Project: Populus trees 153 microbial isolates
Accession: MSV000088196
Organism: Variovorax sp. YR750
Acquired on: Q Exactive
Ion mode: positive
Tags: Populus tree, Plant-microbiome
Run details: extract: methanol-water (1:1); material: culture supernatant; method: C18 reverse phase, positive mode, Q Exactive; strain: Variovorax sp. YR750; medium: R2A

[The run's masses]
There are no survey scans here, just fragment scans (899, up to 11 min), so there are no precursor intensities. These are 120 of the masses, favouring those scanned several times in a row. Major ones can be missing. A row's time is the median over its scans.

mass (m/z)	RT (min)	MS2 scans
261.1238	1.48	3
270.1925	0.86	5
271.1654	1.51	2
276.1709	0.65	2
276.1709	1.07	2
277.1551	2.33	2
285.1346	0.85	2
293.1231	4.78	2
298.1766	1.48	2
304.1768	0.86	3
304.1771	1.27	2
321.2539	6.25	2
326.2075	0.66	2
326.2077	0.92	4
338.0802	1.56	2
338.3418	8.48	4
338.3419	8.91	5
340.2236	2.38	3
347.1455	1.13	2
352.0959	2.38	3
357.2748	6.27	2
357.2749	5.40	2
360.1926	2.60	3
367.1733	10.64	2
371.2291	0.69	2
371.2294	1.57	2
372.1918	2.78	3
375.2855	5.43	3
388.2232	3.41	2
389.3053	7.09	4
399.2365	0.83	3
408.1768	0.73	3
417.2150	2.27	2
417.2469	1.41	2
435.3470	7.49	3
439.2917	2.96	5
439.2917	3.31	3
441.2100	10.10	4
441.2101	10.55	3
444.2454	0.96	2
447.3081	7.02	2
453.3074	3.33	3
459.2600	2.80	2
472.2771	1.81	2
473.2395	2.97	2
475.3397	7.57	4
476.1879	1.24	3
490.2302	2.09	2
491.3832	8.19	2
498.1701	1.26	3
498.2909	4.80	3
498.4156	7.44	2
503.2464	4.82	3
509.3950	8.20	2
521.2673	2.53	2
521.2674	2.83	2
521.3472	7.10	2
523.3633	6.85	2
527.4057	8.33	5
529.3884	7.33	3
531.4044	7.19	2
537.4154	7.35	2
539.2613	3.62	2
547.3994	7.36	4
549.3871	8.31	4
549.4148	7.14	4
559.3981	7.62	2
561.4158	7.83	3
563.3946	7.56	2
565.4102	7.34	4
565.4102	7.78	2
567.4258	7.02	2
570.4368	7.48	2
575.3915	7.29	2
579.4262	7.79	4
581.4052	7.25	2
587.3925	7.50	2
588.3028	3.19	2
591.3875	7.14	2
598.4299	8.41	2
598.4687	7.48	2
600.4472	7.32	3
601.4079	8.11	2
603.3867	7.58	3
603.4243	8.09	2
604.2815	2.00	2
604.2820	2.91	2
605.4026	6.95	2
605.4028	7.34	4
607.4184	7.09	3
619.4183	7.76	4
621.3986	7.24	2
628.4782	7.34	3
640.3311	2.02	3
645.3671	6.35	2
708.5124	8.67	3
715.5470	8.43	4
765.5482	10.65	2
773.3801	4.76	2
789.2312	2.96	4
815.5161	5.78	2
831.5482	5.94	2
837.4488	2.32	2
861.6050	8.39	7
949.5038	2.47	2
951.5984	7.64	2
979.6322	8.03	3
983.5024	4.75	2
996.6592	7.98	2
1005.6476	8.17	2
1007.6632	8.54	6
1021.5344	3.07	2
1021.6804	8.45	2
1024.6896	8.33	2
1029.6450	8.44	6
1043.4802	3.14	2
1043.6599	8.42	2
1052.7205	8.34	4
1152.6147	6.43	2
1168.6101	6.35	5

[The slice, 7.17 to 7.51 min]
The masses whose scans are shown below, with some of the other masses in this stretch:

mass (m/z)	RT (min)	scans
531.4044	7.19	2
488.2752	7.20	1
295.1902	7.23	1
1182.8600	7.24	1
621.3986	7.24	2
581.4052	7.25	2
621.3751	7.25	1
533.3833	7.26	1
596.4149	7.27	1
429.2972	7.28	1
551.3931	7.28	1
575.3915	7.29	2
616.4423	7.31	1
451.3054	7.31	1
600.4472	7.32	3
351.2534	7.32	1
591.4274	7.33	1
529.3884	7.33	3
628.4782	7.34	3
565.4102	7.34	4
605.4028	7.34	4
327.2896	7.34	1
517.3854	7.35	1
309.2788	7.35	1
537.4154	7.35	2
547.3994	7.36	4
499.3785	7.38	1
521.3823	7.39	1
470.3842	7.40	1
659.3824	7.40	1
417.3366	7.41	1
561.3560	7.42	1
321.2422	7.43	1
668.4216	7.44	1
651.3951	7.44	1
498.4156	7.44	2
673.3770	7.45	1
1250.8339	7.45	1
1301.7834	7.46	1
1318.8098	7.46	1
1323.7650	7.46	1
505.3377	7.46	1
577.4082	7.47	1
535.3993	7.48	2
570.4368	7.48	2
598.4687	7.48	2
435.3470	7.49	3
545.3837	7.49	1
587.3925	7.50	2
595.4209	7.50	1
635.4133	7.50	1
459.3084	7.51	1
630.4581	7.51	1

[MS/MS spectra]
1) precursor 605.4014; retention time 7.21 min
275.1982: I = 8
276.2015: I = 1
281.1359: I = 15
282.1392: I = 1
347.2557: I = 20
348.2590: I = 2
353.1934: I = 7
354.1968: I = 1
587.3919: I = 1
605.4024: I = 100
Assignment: Ion C33H58NaO8+, likely [M+Na]+ of C33H58O8; structure open. Confidence 0.97.
Peaks:
- m/z 275.1982 C16H28NaO2+
- m/z 281.1359 C13H22NaO5+
- m/z 347.2557 C20H36NaO3+
- m/z 353.1934 C17H30NaO6+
- m/z 587.3919 C33H56NaO7+
- m/z 605.4024 C33H58NaO8+ precursor

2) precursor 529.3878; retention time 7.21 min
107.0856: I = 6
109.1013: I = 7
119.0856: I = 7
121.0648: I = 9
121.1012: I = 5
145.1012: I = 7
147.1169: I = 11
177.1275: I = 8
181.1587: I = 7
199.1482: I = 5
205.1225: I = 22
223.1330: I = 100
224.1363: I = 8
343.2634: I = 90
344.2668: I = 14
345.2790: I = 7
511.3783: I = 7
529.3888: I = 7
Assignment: The ion is C33H53O5+. Confidence 0.97.
Peaks:
- m/z 107.0856 C8H11+
- m/z 109.1013 C8H13+
- m/z 119.0856 C9H11+
- m/z 121.0648 C8H9O+
- m/z 121.1012 C9H13+
- m/z 145.1012 C11H13+
- m/z 147.1169 C11H15+
- m/z 177.1275 C12H17O+
- m/z 181.1587 C12H21O+
- m/z 199.1482 C15H19+
- m/z 205.1225 C13H17O2+
- m/z 223.1330 C13H19O3+
- m/z 343.2634 C23H35O2+
- m/z 345.2790 C23H37O2+
- m/z 511.3783 C33H51O4+
- m/z 529.3888 C33H53O5+ precursor

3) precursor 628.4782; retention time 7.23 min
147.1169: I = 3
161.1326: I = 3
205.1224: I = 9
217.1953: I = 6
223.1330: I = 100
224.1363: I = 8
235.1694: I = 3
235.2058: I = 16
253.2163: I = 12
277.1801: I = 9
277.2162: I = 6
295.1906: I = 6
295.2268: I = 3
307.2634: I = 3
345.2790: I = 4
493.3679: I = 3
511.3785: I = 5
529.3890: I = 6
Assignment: Ion C35H66NO8+, likely [M+NH4]+ of C35H62O8; structure open. Confidence 0.90.
Peaks:
- m/z 205.1224 C13H17O2+
- m/z 217.1953 C16H25+
- m/z 223.1330 C13H19O3+
- m/z 235.2058 C16H27O+
- m/z 253.2163 C16H29O2+
- m/z 277.1801 C17H25O3+
- m/z 277.2162 C18H29O2+
- m/z 295.1906 C17H27O4+
- m/z 511.3785 C33H51O4+
- m/z 529.3890 C33H53O5+

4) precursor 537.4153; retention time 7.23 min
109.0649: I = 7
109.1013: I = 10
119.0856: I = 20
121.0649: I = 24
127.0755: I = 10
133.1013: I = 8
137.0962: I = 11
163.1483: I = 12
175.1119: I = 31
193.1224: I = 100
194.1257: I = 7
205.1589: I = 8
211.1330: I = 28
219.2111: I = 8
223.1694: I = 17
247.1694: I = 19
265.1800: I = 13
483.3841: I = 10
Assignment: The ion is C32H57O6+. Confidence 0.96.
Peaks:
- m/z 109.0649 C7H9O+
- m/z 109.1013 C8H13+
- m/z 119.0856 C9H11+
- m/z 121.0649 C8H9O+
- m/z 127.0755 C7H11O2+
- m/z 133.1013 C10H13+
- m/z 137.0962 C9H13O+
- m/z 163.1483 C12H19+
- m/z 175.1119 C12H15O+
- m/z 193.1224 C12H17O2+
- m/z 205.1589 C14H21O+
- m/z 211.1330 C12H19O3+
- m/z 219.2111 C16H27+
- m/z 223.1694 C14H23O2+
- m/z 247.1694 C16H23O2+
- m/z 265.1800 C16H25O3+
- m/z 483.3841 C32H51O3+

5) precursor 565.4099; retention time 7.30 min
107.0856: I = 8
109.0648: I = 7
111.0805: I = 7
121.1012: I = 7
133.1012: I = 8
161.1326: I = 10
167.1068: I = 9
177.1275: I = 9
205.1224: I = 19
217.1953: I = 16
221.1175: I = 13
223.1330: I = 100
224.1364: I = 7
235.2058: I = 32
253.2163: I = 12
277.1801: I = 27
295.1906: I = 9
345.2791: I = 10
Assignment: The ion is C33H57O7+. Confidence 0.93.
Peaks:
- m/z 107.0856 C8H11+
- m/z 109.0648 C7H9O+
- m/z 111.0805 C7H11O+
- m/z 121.1012 C9H13+
- m/z 133.1012 C10H13+
- m/z 161.1326 C12H17+
- m/z 167.1068 C10H15O2+
- m/z 177.1275 C12H17O+
- m/z 205.1224 C13H17O2+
- m/z 217.1953 C16H25+
- m/z 221.1175 C13H17O3+
- m/z 223.1330 C13H19O3+
- m/z 235.2058 C16H27O+
- m/z 253.2163 C16H29O2+
- m/z 277.1801 C17H25O3+
- m/z 295.1906 C17H27O4+
- m/z 345.2791 C23H37O2+

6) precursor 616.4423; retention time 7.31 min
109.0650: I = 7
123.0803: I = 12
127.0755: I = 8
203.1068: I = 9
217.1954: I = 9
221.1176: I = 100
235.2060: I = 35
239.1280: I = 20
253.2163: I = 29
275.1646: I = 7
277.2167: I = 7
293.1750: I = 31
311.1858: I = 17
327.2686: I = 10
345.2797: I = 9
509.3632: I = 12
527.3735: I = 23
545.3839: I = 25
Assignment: Ion C33H62NO9+, likely [M+NH4]+ of C33H58O9; structure open. Confidence 0.95.
Peaks:
- m/z 109.0650 C7H9O+
- m/z 123.0803 C8H11O+
- m/z 127.0755 C7H11O2+
- m/z 203.1068 C13H15O2+
- m/z 217.1954 C16H25+
- m/z 221.1176 C13H17O3+
- m/z 235.2060 C16H27O+
- m/z 239.1280 C13H19O4+
- m/z 253.2163 C16H29O2+
- m/z 275.1646 C17H23O3+
- m/z 277.2167 C18H29O2+
- m/z 293.1750 C17H25O4+
- m/z 311.1858 C17H27O5+
- m/z 327.2686 C23H35O+
- m/z 527.3735 C33H51O5+
- m/z 545.3839 C33H53O6+

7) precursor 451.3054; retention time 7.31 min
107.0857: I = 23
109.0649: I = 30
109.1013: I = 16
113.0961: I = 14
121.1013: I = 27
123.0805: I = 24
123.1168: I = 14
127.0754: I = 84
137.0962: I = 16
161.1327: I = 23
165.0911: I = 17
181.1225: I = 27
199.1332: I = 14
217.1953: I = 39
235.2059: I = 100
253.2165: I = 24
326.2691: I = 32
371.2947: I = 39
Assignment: The ion is C26H43O6+. Confidence 0.96.
Peaks:
- m/z 107.0857 C8H11+
- m/z 109.0649 C7H9O+
- m/z 109.1013 C8H13+
- m/z 113.0961 C7H13O+
- m/z 121.1013 C9H13+
- m/z 123.0805 C8H11O+
- m/z 123.1168 C9H15+
- m/z 127.0754 C7H11O2+
- m/z 137.0962 C9H13O+
- m/z 161.1327 C12H17+
- m/z 165.0911 C10H13O2+
- m/z 181.1225 C11H17O2+
- m/z 199.1332 C11H19O3+
- m/z 217.1953 C16H25+
- m/z 235.2059 C16H27O+
- m/z 253.2165 C16H29O2+
- m/z 371.2947 C25H39O2+

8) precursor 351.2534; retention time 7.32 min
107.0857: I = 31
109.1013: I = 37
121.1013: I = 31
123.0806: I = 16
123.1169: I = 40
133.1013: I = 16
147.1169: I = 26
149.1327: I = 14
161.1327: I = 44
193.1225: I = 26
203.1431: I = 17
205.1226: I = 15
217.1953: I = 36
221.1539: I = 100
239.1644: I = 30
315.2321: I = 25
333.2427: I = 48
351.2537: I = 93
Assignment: The ion is C21H35O4+. Confidence 1.00.
Peaks:
- m/z 107.0857 C8H11+
- m/z 109.1013 C8H13+
- m/z 121.1013 C9H13+
- m/z 123.0806 C8H11O+
- m/z 123.1169 C9H15+
- m/z 133.1013 C10H13+
- m/z 147.1169 C11H15+
- m/z 149.1327 C11H17+
- m/z 161.1327 C12H17+
- m/z 193.1225 C12H17O2+
- m/z 203.1431 C14H19O+
- m/z 205.1226 C13H17O2+
- m/z 217.1953 C16H25+
- m/z 221.1539 C14H21O2+
- m/z 239.1644 C14H23O3+
- m/z 315.2321 C21H31O2+
- m/z 333.2427 C21H33O3+
- m/z 351.2537 C21H35O4+ precursor

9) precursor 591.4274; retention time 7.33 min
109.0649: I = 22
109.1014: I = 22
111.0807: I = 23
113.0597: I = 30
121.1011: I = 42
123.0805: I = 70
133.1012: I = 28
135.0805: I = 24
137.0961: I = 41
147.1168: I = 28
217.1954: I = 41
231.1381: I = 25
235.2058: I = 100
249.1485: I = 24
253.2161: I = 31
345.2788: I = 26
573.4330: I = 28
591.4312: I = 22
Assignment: By mass alone: 147.1168 C11H15+, 137.0961 C9H13O+, 135.0805 C9H11O+, 133.1012 C10H13+, 123.0805 C8H11O+, 121.1011 C9H13+, 113.0597 C6H9O2+, 111.0807 C7H11O+, 109.1014 C8H13+, 109.0649 C7H9O+. Tentative formulas, best first: C35H59O7+, score 0.27. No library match.

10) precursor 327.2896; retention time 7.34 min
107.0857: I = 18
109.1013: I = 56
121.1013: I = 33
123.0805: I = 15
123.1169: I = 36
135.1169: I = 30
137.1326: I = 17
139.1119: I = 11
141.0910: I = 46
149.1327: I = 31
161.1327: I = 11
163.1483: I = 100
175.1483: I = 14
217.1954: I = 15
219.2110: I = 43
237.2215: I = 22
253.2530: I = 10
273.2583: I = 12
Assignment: The ion is C20H39O3+. This ion alone may not settle the call. Confidence 0.90.
Peaks:
- m/z 107.0857 C8H11+
- m/z 109.1013 C8H13+
- m/z 121.1013 C9H13+
- m/z 123.0805 C8H11O+
- m/z 123.1169 C9H15+
- m/z 135.1169 C10H15+
- m/z 137.1326 C10H17+
- m/z 139.1119 C9H15O+
- m/z 141.0910 C8H13O2+
- m/z 149.1327 C11H17+
- m/z 161.1327 C12H17+
- m/z 163.1483 C12H19+
- m/z 175.1483 C13H19+
- m/z 237.2215 C16H29O+
- m/z 253.2530 C17H33O+
- m/z 273.2583 C20H33+

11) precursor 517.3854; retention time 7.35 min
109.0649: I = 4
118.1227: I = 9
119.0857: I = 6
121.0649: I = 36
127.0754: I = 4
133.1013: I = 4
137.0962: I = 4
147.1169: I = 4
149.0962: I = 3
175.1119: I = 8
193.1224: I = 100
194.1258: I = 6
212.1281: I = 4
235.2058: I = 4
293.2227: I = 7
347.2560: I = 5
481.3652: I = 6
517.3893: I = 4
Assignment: Tentative formulas, best first: C27H53N2O7+, score 0.64. The first would be C27H52N2O7 as [M+H]+. Under C27H53N2O7+: assigned ions: 481.3652 C27H49N2O5+, 212.1281 C11H18NO3+, 193.1224 C12H17O2+, 175.1119 C12H15O+, 137.0962 C9H13O+, 121.0649 C8H9O+, 119.0857 C9H11+, 118.1227 C6H16NO+, 109.0649 C7H9O+. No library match.

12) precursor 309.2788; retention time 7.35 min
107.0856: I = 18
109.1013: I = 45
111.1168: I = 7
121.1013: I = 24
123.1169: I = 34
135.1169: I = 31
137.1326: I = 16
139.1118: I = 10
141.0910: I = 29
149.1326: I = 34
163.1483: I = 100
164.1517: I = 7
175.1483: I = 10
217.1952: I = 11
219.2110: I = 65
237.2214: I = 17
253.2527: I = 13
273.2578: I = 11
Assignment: Ion C20H37O2+, likely [M+H]+ of C20H36O2; structure open. Confidence 0.85.
Peaks:
- m/z 107.0856 C8H11+
- m/z 109.1013 C8H13+
- m/z 111.1168 C8H15+
- m/z 121.1013 C9H13+
- m/z 123.1169 C9H15+
- m/z 135.1169 C10H15+
- m/z 137.1326 C10H17+
- m/z 139.1118 C9H15O+
- m/z 141.0910 C8H13O2+
- m/z 149.1326 C11H17+
- m/z 163.1483 C12H19+
- m/z 219.2110 C16H27+
- m/z 237.2214 C16H29O+
- m/z 253.2527 C17H33O+
- m/z 273.2578 C20H33+
Ranked candidates for C20H36O2 [M+H]+:
- Sclareol, C=CC(C)(O)CCC1C(C)(O)CCC2C(C)(C)CCCC21C, p=0.16
- 3-hydroxy-4,6,8,10,12-pentamethylpentadeca-6,8-dien-5-one, CCCC(C)CC(C)C=C(C)C=C(C)C(=O)C(C)C(O)CC, p=0.03
- none of these, p=0.81

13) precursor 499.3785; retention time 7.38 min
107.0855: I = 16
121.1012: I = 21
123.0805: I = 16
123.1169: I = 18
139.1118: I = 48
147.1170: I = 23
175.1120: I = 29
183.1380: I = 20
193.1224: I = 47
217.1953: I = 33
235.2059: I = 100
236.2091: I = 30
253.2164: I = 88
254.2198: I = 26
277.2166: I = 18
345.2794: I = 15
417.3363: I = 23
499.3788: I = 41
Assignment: The ion is C32H51O4+. Confidence 1.00.
Peaks:
- m/z 107.0855 C8H11+
- m/z 121.1012 C9H13+
- m/z 123.0805 C8H11O+
- m/z 123.1169 C9H15+
- m/z 139.1118 C9H15O+
- m/z 147.1170 C11H15+
- m/z 175.1120 C12H15O+
- m/z 183.1380 C11H19O2+
- m/z 193.1224 C12H17O2+
- m/z 217.1953 C16H25+
- m/z 235.2059 C16H27O+
- m/z 253.2164 C16H29O2+
- m/z 277.2166 C18H29O2+
- m/z 345.2794 C23H37O2+
- m/z 417.3363 C27H45O3+
- m/z 499.3788 C32H51O4+ precursor

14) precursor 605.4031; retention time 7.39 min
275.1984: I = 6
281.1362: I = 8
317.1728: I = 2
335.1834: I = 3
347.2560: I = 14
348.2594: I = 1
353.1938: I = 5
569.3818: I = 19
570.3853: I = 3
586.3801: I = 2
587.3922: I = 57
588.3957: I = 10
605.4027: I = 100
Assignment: Ion C33H58NaO8+, likely [M+Na]+ of C33H58O8; structure open. Confidence 0.95.
Peaks:
- m/z 275.1984 C16H28NaO2+
- m/z 281.1362 C13H22NaO5+
- m/z 335.1834 C17H28NaO5+
- m/z 347.2560 C20H36NaO3+
- m/z 353.1938 C17H30NaO6+
- m/z 587.3922 C33H56NaO7+
- m/z 605.4027 C33H58NaO8+ precursor

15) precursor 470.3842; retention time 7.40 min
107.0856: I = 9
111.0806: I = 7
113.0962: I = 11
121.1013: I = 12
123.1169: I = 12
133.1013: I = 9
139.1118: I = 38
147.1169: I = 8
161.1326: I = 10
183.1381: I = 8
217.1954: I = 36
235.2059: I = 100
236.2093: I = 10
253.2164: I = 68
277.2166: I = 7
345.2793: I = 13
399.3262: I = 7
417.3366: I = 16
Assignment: Ion C27H52NO5+, likely [M+NH4]+ of C27H48O5; structure open. Confidence 0.95.
Peaks:
- m/z 107.0856 C8H11+
- m/z 111.0806 C7H11O+
- m/z 113.0962 C7H13O+
- m/z 121.1013 C9H13+
- m/z 123.1169 C9H15+
- m/z 133.1013 C10H13+
- m/z 139.1118 C9H15O+
- m/z 147.1169 C11H15+
- m/z 161.1326 C12H17+
- m/z 183.1381 C11H19O2+
- m/z 217.1954 C16H25+
- m/z 235.2059 C16H27O+
- m/z 253.2164 C16H29O2+
- m/z 399.3262 C27H43O2+
- m/z 417.3366 C27H45O3+

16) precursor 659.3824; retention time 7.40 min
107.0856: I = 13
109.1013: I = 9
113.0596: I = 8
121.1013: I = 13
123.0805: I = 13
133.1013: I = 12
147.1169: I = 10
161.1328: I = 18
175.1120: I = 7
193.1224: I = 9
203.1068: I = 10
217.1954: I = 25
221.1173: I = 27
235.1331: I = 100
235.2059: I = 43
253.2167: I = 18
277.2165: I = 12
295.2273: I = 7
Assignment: Tentative formulas, best first: C34H59O10S+, score 0.63. The first would be C34H58O10S as [M+H]+. Under C34H59O10S+: assigned product ions: 295.2273 C18H31O3+, 277.2165 C18H29O2+, 253.2167 C16H29O2+, 235.2059 C16H27O+, 235.1331 C14H19O3+, 221.1173 C13H17O3+, 217.1954 C16H25+, 203.1068 C13H15O2+, 193.1224 C12H17O2+, 175.1120 C12H15O+, 161.1328 C12H17+, 147.1169 C11H15+, 133.1013 C10H13+, 123.0805 C8H11O+, 121.1013 C9H13+, 113.0596 C6H9O2+, 109.1013 C8H13+, 107.0856 C8H11+. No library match.

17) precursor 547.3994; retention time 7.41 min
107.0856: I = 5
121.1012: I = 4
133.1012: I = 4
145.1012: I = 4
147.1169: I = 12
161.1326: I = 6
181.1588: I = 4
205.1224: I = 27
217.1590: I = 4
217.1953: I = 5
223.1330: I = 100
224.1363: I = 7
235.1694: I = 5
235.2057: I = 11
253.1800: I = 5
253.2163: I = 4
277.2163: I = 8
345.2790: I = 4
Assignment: The ion is C33H55O6+. Confidence 0.94.
Peaks:
- m/z 107.0856 C8H11+
- m/z 145.1012 C11H13+
- m/z 147.1169 C11H15+
- m/z 161.1326 C12H17+
- m/z 181.1588 C12H21O+
- m/z 205.1224 C13H17O2+
- m/z 217.1953 C16H25+
- m/z 223.1330 C13H19O3+
- m/z 235.1694 C15H23O2+
- m/z 235.2057 C16H27O+
- m/z 253.1800 C15H25O3+
- m/z 253.2163 C16H29O2+
- m/z 277.2163 C18H29O2+
- m/z 345.2790 C23H37O2+

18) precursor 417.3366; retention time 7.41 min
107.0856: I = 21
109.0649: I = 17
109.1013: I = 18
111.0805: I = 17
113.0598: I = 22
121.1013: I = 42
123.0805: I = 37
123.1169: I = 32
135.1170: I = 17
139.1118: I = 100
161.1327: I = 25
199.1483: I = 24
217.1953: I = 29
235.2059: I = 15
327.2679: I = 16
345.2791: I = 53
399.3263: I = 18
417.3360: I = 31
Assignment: Appears at about the same time as scan 15, and together they fit one molecule, C27H48O5, as [M+NH4]+ there and [M+H-2H2O]+ here. So this ion is probably C27H45O3+.
Peaks:
- m/z 107.0856 C8H11+
- m/z 109.0649 C7H9O+
- m/z 109.1013 C8H13+
- m/z 111.0805 C7H11O+
- m/z 113.0598 C6H9O2+
- m/z 121.1013 C9H13+
- m/z 123.0805 C8H11O+
- m/z 123.1169 C9H15+
- m/z 135.1170 C10H15+
- m/z 139.1118 C9H15O+
- m/z 161.1327 C12H17+
- m/z 199.1483 C15H19+
- m/z 217.1953 C16H25+
- m/z 235.2059 C16H27O+
- m/z 327.2679 C23H35O+
- m/z 345.2791 C23H37O2+
- m/z 399.3263 C27H43O2+
- m/z 417.3360 C27H45O3+ precursor

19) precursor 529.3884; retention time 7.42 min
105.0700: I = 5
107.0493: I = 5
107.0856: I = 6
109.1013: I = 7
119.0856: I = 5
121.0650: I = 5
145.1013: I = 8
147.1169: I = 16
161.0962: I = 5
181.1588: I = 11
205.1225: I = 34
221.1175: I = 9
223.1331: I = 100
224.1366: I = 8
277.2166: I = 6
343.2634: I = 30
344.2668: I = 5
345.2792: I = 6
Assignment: The ion is C33H53O5+. Confidence 0.97.
Peaks:
- m/z 105.0700 C8H9+
- m/z 107.0493 C7H7O+
- m/z 107.0856 C8H11+
- m/z 109.1013 C8H13+
- m/z 119.0856 C9H11+
- m/z 121.0650 C8H9O+
- m/z 145.1013 C11H13+
- m/z 147.1169 C11H15+
- m/z 161.0962 C11H13O+
- m/z 181.1588 C12H21O+
- m/z 205.1225 C13H17O2+
- m/z 221.1175 C13H17O3+
- m/z 223.1331 C13H19O3+
- m/z 277.2166 C18H29O2+
- m/z 343.2634 C23H35O2+
- m/z 345.2792 C23H37O2+

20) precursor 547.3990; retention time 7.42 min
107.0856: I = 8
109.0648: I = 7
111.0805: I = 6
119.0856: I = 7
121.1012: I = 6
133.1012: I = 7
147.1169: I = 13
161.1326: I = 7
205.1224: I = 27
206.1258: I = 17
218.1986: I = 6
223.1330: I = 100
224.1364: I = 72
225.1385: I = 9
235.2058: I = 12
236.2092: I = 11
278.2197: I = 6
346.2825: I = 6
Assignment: The ion is C33H55O6+. Confidence 0.94.
Peaks:
- m/z 107.0856 C8H11+
- m/z 109.0648 C7H9O+
- m/z 111.0805 C7H11O+
- m/z 119.0856 C9H11+
- m/z 121.1012 C9H13+
- m/z 133.1012 C10H13+
- m/z 147.1169 C11H15+
- m/z 161.1326 C12H17+
- m/z 205.1224 C13H17O2+
- m/z 223.1330 C13H19O3+
- m/z 235.2058 C16H27O+
Ranked candidates for C33H54O6 [M+H]+:
- CC(=O)C(C)CC(C)C=CCC(C)C=CCCC=C(C)CCC(=O)CC(O)C(C)C1OC(=O)C(C)C(O)C1C, p=0.10
- none of these, p=0.90

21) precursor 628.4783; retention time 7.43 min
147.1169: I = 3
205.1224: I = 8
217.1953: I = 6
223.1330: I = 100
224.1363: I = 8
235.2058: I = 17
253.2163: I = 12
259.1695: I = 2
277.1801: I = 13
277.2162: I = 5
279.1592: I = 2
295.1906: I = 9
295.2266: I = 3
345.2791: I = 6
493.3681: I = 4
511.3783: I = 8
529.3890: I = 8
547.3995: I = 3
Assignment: Ion C35H66NO8+, likely [M+NH4]+ of C35H62O8; structure open. Confidence 0.90.
Peaks:
- m/z 205.1224 C13H17O2+
- m/z 217.1953 C16H25+
- m/z 223.1330 C13H19O3+
- m/z 235.2058 C16H27O+
- m/z 253.2163 C16H29O2+
- m/z 277.1801 C17H25O3+
- m/z 277.2162 C18H29O2+
- m/z 295.1906 C17H27O4+
- m/z 345.2791 C23H37O2+
- m/z 511.3783 C33H51O4+
- m/z 529.3890 C33H53O5+

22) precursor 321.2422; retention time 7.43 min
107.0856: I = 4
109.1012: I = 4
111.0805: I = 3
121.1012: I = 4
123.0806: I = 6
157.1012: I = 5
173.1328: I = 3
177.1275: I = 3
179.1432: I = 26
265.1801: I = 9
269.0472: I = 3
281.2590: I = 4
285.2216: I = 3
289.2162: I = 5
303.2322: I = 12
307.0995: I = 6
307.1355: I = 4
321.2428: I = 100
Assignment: The ion is C20H33O3+. Confidence 1.00.
Peaks:
- m/z 107.0856 C8H11+
- m/z 109.1012 C8H13+
- m/z 111.0805 C7H11O+
- m/z 121.1012 C9H13+
- m/z 123.0806 C8H11O+
- m/z 157.1012 C12H13+
- m/z 173.1328 C13H17+
- m/z 177.1275 C12H17O+
- m/z 179.1432 C12H19O+
- m/z 265.1801 C16H25O3+
- m/z 285.2216 C20H29O+
- m/z 289.2162 C19H29O2+
- m/z 303.2322 C20H31O2+
- m/z 321.2428 C20H33O3+ precursor

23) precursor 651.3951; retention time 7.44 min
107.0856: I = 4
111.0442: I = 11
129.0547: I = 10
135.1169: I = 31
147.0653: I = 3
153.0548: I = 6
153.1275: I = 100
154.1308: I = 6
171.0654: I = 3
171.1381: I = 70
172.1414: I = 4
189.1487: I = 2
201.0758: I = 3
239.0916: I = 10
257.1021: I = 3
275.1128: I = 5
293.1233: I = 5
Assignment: The ion is C32H59O13+. Confidence 1.00. Class: Fatty Acyls.
Peaks:
- m/z 111.0442 C6H7O2+
- m/z 129.0547 C6H9O3+
- m/z 135.1169 C10H15+
- m/z 153.0548 C8H9O3+
- m/z 153.1275 C10H17O+
- m/z 171.1381 C10H19O2+
- m/z 239.0916 C12H15O5+
- m/z 275.1128 C12H19O7+
- m/z 293.1233 C12H21O8+

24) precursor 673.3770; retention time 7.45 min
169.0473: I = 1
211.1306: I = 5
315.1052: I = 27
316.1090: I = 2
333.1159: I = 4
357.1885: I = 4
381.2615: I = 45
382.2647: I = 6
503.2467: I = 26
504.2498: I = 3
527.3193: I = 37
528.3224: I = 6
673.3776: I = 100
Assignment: Tentatively Rha-Rha-C10-C10, CCCCCCCC(CC(=O)O)OC(=O)CC(CCCCCCC)OC1OC(C)C(O)C(O)C1OC1OC(C)C(O)C(O)C1O or a related isomer (C32H58O13, [M+Na]+). Confidence 0.67. Class: Fatty Acyls.
Peaks:
- m/z 211.1306 C10H20NaO3+
- m/z 315.1052 C12H20NaO8+
- m/z 333.1159 C12H22NaO9+
- m/z 357.1885 C16H30NaO7+
- m/z 381.2615 C20H38NaO5+
- m/z 503.2467 C22H40NaO11+
- m/z 527.3193 C26H48NaO9+
- m/z 673.3776 C32H58NaO13+ precursor

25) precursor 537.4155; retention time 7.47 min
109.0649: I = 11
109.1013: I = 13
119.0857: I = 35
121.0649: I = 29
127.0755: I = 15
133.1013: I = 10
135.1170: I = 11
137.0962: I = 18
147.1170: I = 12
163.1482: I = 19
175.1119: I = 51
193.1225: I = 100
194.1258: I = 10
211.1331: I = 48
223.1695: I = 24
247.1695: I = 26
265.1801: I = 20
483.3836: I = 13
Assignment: The ion is C32H57O6+. Confidence 0.96.
Peaks:
- m/z 109.0649 C7H9O+
- m/z 109.1013 C8H13+
- m/z 119.0857 C9H11+
- m/z 121.0649 C8H9O+
- m/z 127.0755 C7H11O2+
- m/z 133.1013 C10H13+
- m/z 135.1170 C10H15+
- m/z 137.0962 C9H13O+
- m/z 147.1170 C11H15+
- m/z 163.1482 C12H19+
- m/z 175.1119 C12H15O+
- m/z 193.1225 C12H17O2+
- m/z 211.1331 C12H19O3+
- m/z 223.1695 C14H23O2+
- m/z 247.1695 C16H23O2+
- m/z 265.1801 C16H25O3+
- m/z 483.3836 C32H51O3+

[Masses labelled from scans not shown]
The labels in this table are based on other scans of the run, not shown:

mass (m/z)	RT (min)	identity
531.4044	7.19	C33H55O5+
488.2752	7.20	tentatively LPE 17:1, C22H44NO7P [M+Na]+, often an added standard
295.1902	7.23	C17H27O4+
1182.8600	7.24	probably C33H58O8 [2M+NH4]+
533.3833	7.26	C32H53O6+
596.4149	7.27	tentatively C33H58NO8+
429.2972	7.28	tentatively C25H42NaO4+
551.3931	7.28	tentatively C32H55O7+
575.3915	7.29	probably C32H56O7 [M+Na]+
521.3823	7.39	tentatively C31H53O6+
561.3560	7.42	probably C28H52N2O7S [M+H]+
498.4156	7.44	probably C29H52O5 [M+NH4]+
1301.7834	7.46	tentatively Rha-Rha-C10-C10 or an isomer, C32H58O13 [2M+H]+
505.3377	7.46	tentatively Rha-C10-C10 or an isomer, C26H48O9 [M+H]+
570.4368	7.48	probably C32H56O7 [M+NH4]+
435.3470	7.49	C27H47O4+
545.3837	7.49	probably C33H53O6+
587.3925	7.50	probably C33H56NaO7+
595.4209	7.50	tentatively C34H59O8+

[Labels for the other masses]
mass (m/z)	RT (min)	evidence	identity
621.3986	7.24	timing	probably [M+Na]+ of the molecule that gives 616.4423 (C33H58O9)
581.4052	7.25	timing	probably [M+H-H2O]+ of the molecule that gives 616.4423 (C33H58O9)
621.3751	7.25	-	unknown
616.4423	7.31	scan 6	probably C33H58O9 [M+NH4]+
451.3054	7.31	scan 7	C26H43O6+
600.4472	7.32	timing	probably [M+NH4]+ of the molecule that gives 605.4028 (C33H58O8)
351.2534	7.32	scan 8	C21H35O4+
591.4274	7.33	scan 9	unknown
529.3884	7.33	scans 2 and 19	C33H53O5+
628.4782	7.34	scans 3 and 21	probably C35H62O8 [M+NH4]+
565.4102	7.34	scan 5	C33H57O7+
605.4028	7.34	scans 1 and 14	probably C33H58O8 [M+Na]+
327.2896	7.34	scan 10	probably C20H39O3+
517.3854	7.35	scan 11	unknown
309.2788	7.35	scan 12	probably C20H36O2 [M+H]+
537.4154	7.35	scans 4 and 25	C32H57O6+
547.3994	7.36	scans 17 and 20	C33H55O6+
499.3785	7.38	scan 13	C32H51O4+
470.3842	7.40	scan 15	probably C27H48O5 [M+NH4]+
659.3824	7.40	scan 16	unknown
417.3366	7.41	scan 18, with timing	probably [M+H-2H2O]+ of the molecule that gives 470.3842 (C27H48O5)
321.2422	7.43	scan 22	C20H33O3+
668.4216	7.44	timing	probably [M+NH4]+ of the molecule that gives 673.3770 (tentatively Rha-Rha-C10-C10 or an isomer)
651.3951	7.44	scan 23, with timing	probably [M+H]+ of the molecule that gives 673.3770 (tentatively Rha-Rha-C10-C10 or an isomer)
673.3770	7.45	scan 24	tentatively Rha-Rha-C10-C10 or an isomer, C32H58O13 [M+Na]+
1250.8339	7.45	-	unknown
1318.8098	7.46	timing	probably [2M+NH4]+ of the molecule that gives 1301.7834 (tentatively Rha-Rha-C10-C10 or an isomer)
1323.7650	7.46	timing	probably [2M+Na]+ of the molecule that gives 673.3770 (tentatively Rha-Rha-C10-C10 or an isomer)
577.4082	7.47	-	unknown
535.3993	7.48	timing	probably [M+H-H2O]+ of the molecule that gives 570.4368 (C32H56O7)
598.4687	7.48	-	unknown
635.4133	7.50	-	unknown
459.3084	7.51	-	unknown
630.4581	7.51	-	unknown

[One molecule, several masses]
- At 7.31 min, 3 masses probably come from one molecule, C33H58O9: 616.4423 [M+NH4]+, 621.3986 [M+Na]+ and 581.4052 [M+H-H2O]+.
- At 7.34 min, 2 masses probably come from one molecule, C33H58O8: 605.4028 [M+Na]+ and 600.4472 [M+NH4]+.
- At 7.40 min, 2 masses probably come from one molecule, C27H48O5: 470.3842 [M+NH4]+ and 417.3366 [M+H-2H2O]+.
- At 7.45 min, 4 masses probably come from one molecule, tentatively Rha-Rha-C10-C10 or an isomer (C32H58O13): 673.3770 [M+Na]+, 651.3951 [M+H]+, 668.4216 [M+NH4]+ and 1323.7650 [2M+Na]+.
- At 7.46 min, 2 masses probably come from one molecule, tentatively Rha-Rha-C10-C10 or an isomer (C32H58O13): 1301.7834 [2M+H]+ and 1318.8098 [2M+NH4]+.
- At 7.48 min, 2 masses probably come from one molecule, C32H56O7: 570.4368 [M+NH4]+ and 535.3993 [M+H-H2O]+.